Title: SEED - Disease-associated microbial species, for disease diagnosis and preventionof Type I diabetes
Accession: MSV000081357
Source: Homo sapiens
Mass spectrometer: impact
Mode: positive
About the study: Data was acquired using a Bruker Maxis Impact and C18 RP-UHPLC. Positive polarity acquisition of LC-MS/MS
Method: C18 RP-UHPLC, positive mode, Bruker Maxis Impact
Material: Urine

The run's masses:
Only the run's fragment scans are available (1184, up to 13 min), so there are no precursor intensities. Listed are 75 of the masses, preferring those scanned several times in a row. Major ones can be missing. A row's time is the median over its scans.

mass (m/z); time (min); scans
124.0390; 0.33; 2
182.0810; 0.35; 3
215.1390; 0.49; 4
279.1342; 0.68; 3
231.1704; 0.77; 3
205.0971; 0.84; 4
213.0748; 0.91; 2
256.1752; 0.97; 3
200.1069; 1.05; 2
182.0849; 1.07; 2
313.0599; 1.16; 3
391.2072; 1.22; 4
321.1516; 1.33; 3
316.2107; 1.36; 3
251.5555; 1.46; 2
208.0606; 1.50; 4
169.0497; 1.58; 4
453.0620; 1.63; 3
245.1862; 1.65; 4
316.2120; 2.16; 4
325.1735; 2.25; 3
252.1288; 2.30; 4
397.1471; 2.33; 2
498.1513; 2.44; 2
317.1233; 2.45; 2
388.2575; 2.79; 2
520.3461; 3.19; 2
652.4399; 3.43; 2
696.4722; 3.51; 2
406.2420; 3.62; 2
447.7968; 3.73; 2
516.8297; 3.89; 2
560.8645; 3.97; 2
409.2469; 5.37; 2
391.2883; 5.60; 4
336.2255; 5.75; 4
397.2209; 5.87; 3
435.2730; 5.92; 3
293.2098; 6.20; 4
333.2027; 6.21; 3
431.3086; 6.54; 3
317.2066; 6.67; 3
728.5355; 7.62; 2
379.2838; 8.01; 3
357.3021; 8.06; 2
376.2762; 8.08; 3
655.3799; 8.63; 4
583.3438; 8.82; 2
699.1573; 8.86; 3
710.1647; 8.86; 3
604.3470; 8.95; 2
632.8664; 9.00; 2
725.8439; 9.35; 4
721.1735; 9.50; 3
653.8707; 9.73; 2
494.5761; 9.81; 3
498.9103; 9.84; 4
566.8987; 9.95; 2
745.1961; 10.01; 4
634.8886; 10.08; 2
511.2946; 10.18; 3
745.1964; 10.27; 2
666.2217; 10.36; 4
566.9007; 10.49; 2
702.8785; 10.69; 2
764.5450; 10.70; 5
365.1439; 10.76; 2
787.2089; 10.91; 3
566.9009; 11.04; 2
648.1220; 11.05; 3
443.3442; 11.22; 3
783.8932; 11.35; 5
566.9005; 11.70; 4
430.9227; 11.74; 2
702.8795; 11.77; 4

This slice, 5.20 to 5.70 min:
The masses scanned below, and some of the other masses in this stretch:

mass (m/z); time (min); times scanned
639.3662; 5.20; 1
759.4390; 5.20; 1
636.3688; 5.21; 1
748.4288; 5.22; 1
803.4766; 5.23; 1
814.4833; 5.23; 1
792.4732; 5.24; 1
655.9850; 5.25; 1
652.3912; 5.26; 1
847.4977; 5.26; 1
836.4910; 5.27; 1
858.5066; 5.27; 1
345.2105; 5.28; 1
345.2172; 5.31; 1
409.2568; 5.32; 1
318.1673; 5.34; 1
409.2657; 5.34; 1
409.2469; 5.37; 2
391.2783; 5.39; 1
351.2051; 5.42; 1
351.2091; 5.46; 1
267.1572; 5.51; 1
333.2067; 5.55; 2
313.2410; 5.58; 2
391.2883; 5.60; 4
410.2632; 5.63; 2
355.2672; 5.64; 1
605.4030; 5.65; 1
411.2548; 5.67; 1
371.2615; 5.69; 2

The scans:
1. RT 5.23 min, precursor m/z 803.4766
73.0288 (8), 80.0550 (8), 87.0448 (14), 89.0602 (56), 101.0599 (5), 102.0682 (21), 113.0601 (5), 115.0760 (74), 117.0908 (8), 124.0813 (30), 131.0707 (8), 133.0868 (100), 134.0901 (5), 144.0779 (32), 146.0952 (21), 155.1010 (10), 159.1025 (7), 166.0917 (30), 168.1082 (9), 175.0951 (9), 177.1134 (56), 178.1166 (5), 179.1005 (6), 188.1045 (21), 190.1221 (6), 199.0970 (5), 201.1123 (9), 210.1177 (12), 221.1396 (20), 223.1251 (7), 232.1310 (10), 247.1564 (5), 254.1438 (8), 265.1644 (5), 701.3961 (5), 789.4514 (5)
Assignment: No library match. No confident formula. Small ions: 89.0602 C4H9O2+, 87.0448 C4H7O2+, 73.0288 C3H5O2+. Often a marker: 89.0602 (polyethylene glycol unit); isomers are possible.

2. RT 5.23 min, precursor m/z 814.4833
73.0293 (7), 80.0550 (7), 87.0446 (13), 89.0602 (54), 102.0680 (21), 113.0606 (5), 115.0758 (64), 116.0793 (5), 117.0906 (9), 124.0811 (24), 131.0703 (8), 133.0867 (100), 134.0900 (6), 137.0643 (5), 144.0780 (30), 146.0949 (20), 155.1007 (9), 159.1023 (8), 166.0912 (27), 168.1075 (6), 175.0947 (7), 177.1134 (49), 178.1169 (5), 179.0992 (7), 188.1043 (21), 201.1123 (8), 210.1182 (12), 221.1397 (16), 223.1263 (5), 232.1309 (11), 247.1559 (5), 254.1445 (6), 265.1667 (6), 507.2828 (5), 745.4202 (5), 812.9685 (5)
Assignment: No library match. No confident formula. Small ions: 89.0602 C4H9O2+, 87.0446 C4H7O2+, 73.0293 C3H5O2+. Often a marker: 89.0602 (polyethylene glycol unit); isomers are possible.

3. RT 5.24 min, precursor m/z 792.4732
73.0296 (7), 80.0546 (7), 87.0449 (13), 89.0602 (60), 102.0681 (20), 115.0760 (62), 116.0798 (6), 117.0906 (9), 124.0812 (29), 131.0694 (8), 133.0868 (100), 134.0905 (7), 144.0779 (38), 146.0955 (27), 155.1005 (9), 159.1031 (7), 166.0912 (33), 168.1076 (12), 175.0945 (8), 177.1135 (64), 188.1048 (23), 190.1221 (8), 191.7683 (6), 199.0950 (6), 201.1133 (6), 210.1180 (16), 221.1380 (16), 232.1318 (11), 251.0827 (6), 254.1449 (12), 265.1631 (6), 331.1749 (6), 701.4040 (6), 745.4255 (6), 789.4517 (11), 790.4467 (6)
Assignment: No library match. No confident formula. Small ions: 89.0602 C4H9O2+, 87.0449 C4H7O2+, 73.0296 C3H5O2+. Often a marker: 89.0602 (polyethylene glycol unit); isomers are possible.

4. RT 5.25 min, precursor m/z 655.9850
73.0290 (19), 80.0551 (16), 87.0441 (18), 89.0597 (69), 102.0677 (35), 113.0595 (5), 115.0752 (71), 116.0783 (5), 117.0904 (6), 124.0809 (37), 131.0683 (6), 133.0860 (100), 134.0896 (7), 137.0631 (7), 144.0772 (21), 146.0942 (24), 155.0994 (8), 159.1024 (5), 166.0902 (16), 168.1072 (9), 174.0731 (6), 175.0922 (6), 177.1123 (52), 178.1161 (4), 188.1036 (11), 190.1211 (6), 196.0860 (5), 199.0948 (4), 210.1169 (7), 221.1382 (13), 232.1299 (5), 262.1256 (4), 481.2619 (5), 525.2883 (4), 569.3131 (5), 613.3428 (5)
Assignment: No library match. No confident formula. Small ions: 89.0597 C4H9O2+, 87.0441 C4H7O2+, 73.0290 C3H5O2+. Often a marker: 89.0597 (polyethylene glycol unit); isomers are possible.

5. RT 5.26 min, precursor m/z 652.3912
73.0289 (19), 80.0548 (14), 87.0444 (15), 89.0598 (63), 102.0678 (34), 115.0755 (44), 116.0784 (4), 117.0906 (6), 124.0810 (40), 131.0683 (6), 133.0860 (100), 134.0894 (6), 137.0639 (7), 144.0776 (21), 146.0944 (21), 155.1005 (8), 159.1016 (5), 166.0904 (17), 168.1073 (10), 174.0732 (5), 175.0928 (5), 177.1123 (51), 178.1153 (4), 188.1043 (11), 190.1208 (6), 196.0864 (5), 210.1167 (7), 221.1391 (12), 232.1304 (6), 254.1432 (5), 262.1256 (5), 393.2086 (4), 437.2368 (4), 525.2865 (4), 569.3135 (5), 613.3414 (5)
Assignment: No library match. No confident formula. Small ions: 89.0598 C4H9O2+, 87.0444 C4H7O2+, 73.0289 C3H5O2+. Often a marker: 89.0598 (polyethylene glycol unit); isomers are possible.

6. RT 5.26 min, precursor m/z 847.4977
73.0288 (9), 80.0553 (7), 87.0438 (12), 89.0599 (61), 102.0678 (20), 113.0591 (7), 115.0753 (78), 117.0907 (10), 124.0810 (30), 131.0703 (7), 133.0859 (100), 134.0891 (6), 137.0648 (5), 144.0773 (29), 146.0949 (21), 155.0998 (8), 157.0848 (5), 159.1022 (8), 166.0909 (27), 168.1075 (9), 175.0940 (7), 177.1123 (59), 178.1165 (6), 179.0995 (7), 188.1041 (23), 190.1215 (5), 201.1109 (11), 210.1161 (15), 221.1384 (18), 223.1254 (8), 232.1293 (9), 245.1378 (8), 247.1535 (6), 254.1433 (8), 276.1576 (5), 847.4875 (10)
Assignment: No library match. No confident formula. Small ions: 89.0599 C4H9O2+, 87.0438 C4H7O2+, 73.0288 C3H5O2+. Often a marker: 89.0599 (polyethylene glycol unit); isomers are possible.

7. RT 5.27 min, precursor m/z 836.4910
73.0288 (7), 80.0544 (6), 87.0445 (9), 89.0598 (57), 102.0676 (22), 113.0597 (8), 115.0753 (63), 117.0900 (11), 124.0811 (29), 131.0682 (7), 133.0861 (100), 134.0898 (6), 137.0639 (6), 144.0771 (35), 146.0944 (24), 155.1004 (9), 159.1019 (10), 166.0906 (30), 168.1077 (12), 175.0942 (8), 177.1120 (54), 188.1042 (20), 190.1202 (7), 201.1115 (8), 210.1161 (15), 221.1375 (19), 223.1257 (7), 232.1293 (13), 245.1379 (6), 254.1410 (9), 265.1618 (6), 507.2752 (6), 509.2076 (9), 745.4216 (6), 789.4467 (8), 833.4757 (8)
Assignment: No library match. No confident formula. Small ions: 89.0598 C4H9O2+, 87.0445 C4H7O2+, 73.0288 C3H5O2+. Often a marker: 89.0598 (polyethylene glycol unit); isomers are possible.

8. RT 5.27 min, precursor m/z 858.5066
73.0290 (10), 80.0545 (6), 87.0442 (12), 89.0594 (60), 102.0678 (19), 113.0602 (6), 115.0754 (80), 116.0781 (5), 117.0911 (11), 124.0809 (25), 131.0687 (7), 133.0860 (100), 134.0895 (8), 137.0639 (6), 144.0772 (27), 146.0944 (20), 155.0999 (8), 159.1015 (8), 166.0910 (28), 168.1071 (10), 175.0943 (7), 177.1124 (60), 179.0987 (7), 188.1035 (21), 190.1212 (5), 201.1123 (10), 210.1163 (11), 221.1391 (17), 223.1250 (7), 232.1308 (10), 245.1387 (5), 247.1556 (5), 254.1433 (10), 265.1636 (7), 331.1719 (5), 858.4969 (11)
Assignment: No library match. No confident formula. Small ions: 89.0594 C4H9O2+, 87.0442 C4H7O2+, 73.0290 C3H5O2+. Often a marker: 89.0594 (polyethylene glycol unit); isomers are possible.

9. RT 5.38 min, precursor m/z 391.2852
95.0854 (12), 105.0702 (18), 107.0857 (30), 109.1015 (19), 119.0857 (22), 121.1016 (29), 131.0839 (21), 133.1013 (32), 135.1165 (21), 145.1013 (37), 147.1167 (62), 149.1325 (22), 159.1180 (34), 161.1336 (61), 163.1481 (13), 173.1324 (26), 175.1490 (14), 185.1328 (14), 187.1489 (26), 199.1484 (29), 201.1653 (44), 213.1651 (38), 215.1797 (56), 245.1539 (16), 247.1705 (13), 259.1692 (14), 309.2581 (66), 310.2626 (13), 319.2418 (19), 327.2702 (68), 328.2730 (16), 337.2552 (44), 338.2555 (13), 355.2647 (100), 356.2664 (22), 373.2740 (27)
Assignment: C24H38O4, seen as [M+H]+. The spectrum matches 12-Ketolithocholic acid, C1C(O)CCC2(C)C1CCC1C2CC(=O)C2(C)C(C(C)CCC(=O)O)CCC12 (MSI level 2).
Peak assignments:
- 373.2740 C24H37O3+ loss of H2O
- 355.2647 C24H35O2+ loss of 2 H2O
- 337.2552 C24H33O+ loss of 3 H2O
- 327.2702 C23H35O+ loss of CH2O2 + H2O
- 319.2418 C24H31+
- 309.2581 C23H33+
- 259.1692 C17H23O2+
- 247.1705 C16H23O2+
- 245.1539 C16H21O2+
- 215.1797 C16H23+
- 213.1651 C16H21+
- 201.1653 C15H21+
- 199.1484 C15H19+
- 187.1489 C14H19+
- 185.1328 C14H17+
- 175.1490 C13H19+
- 173.1324 C13H17+
- 163.1481 C12H19+
- 161.1336 C12H17+
- 159.1180 C12H15+
- 149.1325 C11H17+
- 147.1167 C11H15+
- 145.1013 C11H13+
- 135.1165 C10H15+
- 133.1013 C10H13+
- 131.0839 C10H11+
- 121.1016 C9H13+
- 119.0857 C9H11+
- 109.1015 C8H13+
- 107.0857 C8H11+
- 105.0702 C8H9+
- 95.0854 C7H11+

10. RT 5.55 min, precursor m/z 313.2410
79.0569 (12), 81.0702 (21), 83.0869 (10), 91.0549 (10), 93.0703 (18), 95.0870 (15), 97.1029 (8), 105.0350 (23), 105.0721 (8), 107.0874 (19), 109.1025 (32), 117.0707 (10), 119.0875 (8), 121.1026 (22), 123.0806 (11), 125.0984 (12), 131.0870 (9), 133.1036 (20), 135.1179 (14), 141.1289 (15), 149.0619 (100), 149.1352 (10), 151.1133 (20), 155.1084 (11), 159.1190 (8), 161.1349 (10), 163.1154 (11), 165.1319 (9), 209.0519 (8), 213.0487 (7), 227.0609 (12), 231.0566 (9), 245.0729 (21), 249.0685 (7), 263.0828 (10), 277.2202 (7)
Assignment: Composition C18H33O4+; not identified further. A better scan would help confirm this. Estimated probability 0.96.
Peak assignments:
- 155.1084 C9H15O2+
- 151.1133 C10H15O+
- 141.1289 C9H17O+
- 135.1179 C10H15+
- 131.0870 C10H11+
- 123.0806 C8H11O+
- 121.1026 C9H13+
- 117.0707 C9H9+
- 109.1025 C8H13+
- 107.0874 C8H11+
- 105.0350 C7H5O+
- 97.1029 C7H13+
- 95.0870 C7H11+
- 93.0703 C7H9+
- 91.0549 C7H7+
- 83.0869 C6H11+
- 81.0702 C6H9+

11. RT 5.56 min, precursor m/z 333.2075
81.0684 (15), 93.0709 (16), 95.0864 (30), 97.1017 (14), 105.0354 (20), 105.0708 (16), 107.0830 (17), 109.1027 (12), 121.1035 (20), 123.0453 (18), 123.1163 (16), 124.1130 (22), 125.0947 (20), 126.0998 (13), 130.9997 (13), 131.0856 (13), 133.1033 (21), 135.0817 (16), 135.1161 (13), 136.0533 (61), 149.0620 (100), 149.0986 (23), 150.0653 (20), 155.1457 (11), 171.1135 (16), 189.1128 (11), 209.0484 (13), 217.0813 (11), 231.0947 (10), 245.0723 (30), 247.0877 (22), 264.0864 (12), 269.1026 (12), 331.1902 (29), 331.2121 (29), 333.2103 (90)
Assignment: Ion formula probably C20H29O4+.

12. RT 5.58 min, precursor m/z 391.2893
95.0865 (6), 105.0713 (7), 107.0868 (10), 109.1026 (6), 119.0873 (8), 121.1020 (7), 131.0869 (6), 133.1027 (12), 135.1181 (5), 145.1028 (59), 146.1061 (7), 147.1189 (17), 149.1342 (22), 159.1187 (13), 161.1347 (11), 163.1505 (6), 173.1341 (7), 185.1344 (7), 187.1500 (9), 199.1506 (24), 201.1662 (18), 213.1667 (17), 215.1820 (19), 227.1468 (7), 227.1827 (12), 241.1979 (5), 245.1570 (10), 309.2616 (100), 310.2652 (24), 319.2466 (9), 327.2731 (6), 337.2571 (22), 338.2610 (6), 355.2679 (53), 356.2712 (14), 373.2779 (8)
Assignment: Composition C24H39O4+; not identified further. A better scan would help confirm this. Much of the strong signal is not assigned to this ion.

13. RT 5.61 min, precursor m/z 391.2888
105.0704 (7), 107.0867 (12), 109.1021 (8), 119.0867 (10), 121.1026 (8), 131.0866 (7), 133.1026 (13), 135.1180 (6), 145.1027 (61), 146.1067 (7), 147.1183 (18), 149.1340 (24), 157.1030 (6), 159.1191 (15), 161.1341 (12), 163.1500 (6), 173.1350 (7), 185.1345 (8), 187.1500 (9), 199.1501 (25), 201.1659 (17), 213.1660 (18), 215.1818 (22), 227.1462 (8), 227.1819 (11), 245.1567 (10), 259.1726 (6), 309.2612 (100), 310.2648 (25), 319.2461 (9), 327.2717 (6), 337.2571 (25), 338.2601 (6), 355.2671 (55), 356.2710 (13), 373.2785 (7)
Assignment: C24H39O4+; most likely C24H38O4 as [M+H]+. No structure assigned. Estimated probability 0.91.
Peak assignments:
- 355.2671 C24H35O2+ loss of 2 H2O
- 327.2717 C23H35O+ loss of CH2O2 + H2O
- 309.2612 C23H33+
- 227.1819 C17H23+
- 215.1818 C16H23+
- 213.1660 C16H21+
- 201.1659 C15H21+
- 199.1501 C15H19+
- 187.1500 C14H19+
- 185.1345 C14H17+
- 163.1500 C12H19+
- 161.1341 C12H17+
- 157.1030 C12H13+
- 149.1340 C11H17+
- 147.1183 C11H15+
- 145.1027 C11H13+
- 135.1180 C10H15+
- 133.1026 C10H13+
- 131.0866 C10H11+
- 121.1026 C9H13+
- 119.0867 C9H11+
- 109.1021 C8H13+
- 107.0867 C8H11+
- 105.0704 C8H9+

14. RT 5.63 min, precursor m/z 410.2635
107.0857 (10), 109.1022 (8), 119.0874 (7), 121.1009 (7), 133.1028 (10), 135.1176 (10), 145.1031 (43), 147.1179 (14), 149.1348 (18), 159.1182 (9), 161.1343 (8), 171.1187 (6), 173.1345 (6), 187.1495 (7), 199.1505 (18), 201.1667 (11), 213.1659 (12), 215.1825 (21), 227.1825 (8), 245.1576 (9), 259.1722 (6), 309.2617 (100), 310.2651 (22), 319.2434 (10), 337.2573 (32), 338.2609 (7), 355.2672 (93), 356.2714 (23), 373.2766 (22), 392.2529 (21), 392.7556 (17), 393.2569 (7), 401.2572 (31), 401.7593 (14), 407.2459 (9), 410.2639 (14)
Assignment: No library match. No confident formula. Losses from the precursor: H2O to 392.2529. Small ions: 135.1176 C10H15+, 109.1022 C8H13+.

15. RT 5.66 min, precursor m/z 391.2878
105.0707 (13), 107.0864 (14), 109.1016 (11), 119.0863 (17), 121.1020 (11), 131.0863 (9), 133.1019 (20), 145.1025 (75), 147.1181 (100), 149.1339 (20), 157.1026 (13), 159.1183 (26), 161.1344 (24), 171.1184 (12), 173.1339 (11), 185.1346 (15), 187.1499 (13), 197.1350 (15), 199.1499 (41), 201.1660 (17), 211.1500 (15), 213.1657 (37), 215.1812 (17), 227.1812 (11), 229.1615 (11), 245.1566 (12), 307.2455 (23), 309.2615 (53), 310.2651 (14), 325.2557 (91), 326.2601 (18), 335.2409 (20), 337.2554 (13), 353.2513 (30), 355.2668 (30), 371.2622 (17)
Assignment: Tentative: 12-Ketolithocholic acid (C24H38O4, [M+H]+), CC(CCC(=O)O)C1CCC2C3CCC4CC(O)CCC4(C)C3CC(=O)C12C, or a close isomer.
Peak assignments:
- 355.2668 C24H35O2+ loss of 2 H2O
- 337.2554 C24H33O+ loss of 3 H2O
- 227.1812 C17H23+
- 215.1812 C16H23+
- 213.1657 C16H21+
- 211.1500 C16H19+
- 201.1660 C15H21+
- 199.1499 C15H19+
- 187.1499 C14H19+
- 185.1346 C14H17+
- 173.1339 C13H17+
- 171.1184 C13H15+
- 159.1183 C12H15+
- 157.1026 C12H13+
- 149.1339 C11H17+
- 147.1181 C11H15+
- 145.1025 C11H13+
- 133.1019 C10H13+
- 131.0863 C10H11+
- 121.1020 C9H13+
- 119.0863 C9H11+
- 109.1016 C8H13+
- 107.0864 C8H11+
- 105.0707 C8H9+

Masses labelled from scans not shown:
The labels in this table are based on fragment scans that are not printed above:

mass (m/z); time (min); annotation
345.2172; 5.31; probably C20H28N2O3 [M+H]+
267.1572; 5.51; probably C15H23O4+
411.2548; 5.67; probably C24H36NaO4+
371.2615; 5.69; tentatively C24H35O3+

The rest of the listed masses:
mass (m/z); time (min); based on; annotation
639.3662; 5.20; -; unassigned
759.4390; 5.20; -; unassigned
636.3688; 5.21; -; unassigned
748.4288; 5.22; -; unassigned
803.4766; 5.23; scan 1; unassigned
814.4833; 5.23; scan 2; unassigned
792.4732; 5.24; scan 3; unassigned
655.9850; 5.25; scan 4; unassigned
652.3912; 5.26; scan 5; unassigned
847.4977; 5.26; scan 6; unassigned
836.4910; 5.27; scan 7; unassigned
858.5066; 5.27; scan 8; unassigned
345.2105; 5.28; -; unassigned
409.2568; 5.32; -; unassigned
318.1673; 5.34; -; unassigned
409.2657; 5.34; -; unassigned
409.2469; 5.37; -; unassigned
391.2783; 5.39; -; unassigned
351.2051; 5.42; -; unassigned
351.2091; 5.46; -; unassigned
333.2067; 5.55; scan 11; tentatively C20H29O4+
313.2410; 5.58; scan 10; probably C18H33O4+
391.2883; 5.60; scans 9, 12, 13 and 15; putatively 12-Ketolithocholic acid, C24H38O4 [M+H]+
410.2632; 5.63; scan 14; unassigned
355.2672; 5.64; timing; probably [M+H-2H2O]+ of the molecule that gives 391.2883 (putatively 12-Ketolithocholic acid)
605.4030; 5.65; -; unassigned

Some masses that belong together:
- At 5.60 min, 2 masses probably come from one molecule, putatively 12-Ketolithocholic acid (C24H38O4): 391.2883 [M+H]+ and 355.2672 [M+H-2H2O]+.